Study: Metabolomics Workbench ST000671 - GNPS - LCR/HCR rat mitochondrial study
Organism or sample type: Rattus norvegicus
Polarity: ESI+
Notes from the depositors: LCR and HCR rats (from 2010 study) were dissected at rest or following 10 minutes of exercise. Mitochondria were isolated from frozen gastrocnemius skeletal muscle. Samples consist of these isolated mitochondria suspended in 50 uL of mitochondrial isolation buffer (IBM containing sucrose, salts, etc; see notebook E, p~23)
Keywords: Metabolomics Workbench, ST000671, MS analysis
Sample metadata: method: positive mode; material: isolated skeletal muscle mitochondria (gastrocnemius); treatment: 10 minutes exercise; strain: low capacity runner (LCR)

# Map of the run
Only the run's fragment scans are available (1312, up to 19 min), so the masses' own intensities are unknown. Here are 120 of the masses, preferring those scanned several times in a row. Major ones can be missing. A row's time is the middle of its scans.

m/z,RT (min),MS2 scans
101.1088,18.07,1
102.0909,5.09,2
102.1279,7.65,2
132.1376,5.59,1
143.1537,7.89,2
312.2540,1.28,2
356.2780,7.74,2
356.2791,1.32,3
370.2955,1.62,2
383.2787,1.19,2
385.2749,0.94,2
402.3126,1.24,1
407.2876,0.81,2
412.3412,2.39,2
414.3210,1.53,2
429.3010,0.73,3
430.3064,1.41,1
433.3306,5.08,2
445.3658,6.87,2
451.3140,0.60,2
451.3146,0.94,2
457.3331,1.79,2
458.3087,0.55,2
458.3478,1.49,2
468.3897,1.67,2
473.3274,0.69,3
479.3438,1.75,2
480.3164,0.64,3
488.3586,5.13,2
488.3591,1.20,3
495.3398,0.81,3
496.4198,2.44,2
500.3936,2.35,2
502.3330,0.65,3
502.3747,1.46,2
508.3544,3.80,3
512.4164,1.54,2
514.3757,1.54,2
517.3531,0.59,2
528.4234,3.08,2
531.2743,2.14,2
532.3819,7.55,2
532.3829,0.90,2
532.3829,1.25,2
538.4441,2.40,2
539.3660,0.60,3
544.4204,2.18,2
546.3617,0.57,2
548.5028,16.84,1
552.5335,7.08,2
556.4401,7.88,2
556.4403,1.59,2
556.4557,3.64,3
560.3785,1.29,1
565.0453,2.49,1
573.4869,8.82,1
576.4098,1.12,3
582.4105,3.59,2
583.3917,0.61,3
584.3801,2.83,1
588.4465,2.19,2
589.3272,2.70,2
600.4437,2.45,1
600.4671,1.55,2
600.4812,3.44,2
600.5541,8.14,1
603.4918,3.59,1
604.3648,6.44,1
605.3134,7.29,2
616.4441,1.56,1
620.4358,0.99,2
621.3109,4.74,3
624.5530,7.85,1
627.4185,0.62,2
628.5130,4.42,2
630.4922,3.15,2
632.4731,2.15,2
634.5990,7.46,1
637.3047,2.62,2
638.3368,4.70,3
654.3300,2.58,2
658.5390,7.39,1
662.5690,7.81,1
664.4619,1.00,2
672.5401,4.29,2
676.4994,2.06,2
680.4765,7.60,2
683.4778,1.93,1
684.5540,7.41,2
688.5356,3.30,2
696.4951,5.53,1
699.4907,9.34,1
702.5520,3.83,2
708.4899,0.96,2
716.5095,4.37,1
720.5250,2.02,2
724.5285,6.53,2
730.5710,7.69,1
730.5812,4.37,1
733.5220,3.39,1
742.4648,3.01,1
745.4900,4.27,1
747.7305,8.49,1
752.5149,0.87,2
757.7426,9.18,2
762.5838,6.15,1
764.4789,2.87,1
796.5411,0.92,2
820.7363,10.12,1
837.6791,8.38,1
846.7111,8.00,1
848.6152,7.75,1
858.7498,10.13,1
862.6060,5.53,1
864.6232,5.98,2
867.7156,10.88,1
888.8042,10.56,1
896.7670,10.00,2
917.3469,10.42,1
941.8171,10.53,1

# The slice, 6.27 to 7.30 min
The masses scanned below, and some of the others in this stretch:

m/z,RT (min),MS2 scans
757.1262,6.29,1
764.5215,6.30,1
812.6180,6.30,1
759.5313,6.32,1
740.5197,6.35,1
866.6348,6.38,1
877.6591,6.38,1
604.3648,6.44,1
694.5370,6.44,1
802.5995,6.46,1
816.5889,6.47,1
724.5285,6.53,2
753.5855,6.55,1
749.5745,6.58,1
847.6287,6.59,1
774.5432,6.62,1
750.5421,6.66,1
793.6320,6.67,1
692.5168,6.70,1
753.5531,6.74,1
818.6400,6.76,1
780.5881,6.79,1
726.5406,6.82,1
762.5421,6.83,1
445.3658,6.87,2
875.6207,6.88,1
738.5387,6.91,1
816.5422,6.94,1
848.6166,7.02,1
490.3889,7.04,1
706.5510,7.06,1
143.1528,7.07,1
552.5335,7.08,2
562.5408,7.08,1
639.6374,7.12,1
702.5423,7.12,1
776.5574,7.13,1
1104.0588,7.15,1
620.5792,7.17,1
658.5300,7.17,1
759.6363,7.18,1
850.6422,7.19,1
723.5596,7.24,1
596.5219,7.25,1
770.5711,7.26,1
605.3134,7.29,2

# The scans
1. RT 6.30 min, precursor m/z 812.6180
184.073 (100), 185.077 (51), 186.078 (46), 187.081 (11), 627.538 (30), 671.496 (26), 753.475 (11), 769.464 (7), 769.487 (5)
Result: PC 38:3, C46H86NO8P, [M+H]+; phosphatidylcholine by its class-specific fragments.

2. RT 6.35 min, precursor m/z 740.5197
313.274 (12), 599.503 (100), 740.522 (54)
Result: Ion formula C41H75NO8P+; adduct and structure open. Estimated probability 1.00. Class: Glycerophospholipids.

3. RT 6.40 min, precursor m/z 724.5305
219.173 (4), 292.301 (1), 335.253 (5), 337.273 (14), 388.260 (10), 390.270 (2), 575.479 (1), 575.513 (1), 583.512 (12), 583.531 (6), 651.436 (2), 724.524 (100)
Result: Likely formula C41H74NO7P ([M+H]+, ion C41H75NO7P+). Estimated probability 0.96. Class: Glycerophospholipids.

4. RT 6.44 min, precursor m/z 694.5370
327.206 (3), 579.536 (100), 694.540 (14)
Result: Ion formula C37H77NO8P+; adduct and structure open.

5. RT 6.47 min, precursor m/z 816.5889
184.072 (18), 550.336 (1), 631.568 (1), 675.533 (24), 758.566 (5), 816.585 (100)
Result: ether phosphatidylcholine; PC O-40:8; C48H82NO7P; [M+H]+.

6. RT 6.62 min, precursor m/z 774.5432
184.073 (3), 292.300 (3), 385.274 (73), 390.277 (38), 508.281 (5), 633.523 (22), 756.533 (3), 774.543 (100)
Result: Likely formula C45H76NO7P ([M+H]+, ion C45H77NO7P+). Estimated probability 1.00. Class: Glycerophospholipids.

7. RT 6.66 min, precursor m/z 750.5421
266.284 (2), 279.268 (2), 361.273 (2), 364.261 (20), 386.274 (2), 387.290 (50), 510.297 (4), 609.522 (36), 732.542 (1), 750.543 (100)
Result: Likely formula C43H76NO7P ([M+H]+, ion C43H77NO7P+). Estimated probability 0.99. Class: Glycerophospholipids.

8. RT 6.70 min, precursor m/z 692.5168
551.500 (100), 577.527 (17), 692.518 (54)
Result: Ion formula C37H75NO8P+; adduct and structure open. Estimated probability 0.95. Class: Glycerophospholipids.

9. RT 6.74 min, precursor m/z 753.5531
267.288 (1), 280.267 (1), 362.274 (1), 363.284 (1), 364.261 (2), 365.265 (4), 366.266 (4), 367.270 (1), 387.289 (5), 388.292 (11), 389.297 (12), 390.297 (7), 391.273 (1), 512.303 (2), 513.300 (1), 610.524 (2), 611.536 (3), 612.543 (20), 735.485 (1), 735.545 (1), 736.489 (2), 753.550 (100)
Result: Candidate ion formulas, none certain: C42H78N2O7P+, score 0.15.

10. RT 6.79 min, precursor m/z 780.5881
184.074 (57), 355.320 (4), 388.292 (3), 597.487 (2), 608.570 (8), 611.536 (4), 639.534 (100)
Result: Formula only (level 4): ion C45H83NO7P+; adduct uncertain.

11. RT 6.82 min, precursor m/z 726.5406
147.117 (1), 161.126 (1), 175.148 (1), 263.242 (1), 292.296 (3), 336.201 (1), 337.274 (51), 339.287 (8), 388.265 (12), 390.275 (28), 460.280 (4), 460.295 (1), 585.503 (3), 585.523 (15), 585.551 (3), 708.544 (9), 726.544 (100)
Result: Lipid PE O-36:4 (C41H76NO7P, [M+H]+); chains and positions are not fixed. Estimated probability 0.96.

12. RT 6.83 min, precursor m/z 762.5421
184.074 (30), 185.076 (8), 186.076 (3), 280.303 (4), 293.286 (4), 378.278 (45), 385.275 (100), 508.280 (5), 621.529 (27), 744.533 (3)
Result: Ion formula C44H77NO7P+; adduct and structure open. Estimated probability 1.00. Class: Glycerophospholipids.

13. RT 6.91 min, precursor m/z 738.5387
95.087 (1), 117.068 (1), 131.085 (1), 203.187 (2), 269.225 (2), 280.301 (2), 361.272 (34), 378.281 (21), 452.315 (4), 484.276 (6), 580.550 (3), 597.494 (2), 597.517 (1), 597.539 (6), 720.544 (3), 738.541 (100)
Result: Likely formula C42H76NO7P ([M+H]+, ion C42H77NO7P+). Estimated probability 0.95. Class: Glycerophospholipids.

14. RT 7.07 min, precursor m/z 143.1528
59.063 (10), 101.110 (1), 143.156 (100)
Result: Likely formula C8H18N2 ([M+H]+, ion C8H19N2+).

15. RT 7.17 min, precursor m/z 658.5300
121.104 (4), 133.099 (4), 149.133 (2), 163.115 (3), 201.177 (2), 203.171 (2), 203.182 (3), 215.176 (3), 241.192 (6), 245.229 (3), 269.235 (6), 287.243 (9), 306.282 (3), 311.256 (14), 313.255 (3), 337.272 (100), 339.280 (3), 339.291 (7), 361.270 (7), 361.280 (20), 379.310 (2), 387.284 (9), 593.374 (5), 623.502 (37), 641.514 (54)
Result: Best ion formula, uncertain: C41H70NO5+.

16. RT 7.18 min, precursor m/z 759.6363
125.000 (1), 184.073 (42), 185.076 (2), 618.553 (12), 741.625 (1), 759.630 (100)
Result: SM 38:1;O2, C43H87N2O6P, [M+H]+; sphingomyelin by its class-specific fragments.

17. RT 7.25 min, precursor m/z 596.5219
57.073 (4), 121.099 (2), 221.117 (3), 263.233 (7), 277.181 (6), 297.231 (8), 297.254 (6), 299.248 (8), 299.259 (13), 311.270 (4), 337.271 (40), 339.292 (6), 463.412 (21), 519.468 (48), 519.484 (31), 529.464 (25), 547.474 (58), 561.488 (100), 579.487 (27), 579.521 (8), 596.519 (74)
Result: Level 4: C36H70NO5+.

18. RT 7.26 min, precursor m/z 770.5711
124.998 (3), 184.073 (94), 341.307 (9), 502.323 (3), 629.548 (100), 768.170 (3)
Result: Ion formula C43H81NO8P+; adduct and structure open. Estimated probability 1.00. Class: Glycerophospholipids.

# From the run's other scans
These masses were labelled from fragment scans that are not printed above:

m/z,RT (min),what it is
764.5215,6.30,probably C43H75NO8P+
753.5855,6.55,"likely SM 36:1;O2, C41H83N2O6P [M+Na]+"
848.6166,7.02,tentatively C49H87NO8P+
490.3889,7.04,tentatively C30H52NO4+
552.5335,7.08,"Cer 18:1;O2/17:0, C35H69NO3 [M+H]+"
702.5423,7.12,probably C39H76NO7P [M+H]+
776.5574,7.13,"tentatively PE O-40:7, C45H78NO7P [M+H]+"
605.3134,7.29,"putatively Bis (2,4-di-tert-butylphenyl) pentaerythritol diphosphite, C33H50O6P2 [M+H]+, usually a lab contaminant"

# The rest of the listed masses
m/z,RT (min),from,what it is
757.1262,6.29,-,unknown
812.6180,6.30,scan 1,"PC 38:3, C46H86NO8P [M+H]+"
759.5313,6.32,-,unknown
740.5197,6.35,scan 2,C41H75NO8P+
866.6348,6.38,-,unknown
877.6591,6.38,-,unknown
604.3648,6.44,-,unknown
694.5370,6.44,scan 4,probably C37H77NO8P+
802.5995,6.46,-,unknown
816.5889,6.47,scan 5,"PC O-40:8, C48H82NO7P [M+H]+"
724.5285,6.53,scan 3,probably C41H74NO7P [M+H]+
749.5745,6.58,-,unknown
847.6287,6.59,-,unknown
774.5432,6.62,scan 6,probably C45H76NO7P [M+H]+
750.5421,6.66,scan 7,probably C43H76NO7P [M+H]+
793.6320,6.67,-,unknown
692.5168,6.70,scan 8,C37H75NO8P+
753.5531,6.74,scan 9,unknown
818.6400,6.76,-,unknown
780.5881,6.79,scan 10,C45H83NO7P+
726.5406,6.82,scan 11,"PE O-36:4, C41H76NO7P [M+H]+"
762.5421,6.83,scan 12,C44H77NO7P+
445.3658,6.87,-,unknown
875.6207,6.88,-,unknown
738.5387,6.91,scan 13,probably C42H76NO7P [M+H]+
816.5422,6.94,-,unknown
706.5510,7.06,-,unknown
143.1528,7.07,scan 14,probably C8H18N2 [M+H]+
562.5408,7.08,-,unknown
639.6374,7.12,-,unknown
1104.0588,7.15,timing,probably [2M+H]+ of the molecule that gives 552.5335 (Cer 18:1;O2/17:0)
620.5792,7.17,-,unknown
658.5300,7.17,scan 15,perhaps an isotope peak of C41H70NO5+
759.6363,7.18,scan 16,"SM 38:1;O2, C43H87N2O6P [M+H]+"
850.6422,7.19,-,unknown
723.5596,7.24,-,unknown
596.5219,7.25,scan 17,C36H70NO5+
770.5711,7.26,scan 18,C43H81NO8P+

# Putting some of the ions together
- At 7.08 min, 2 masses probably come from one molecule, Cer 18:1;O2/17:0 (C35H69NO3): 552.5335 [M+H]+ and 1104.0588 [2M+H]+.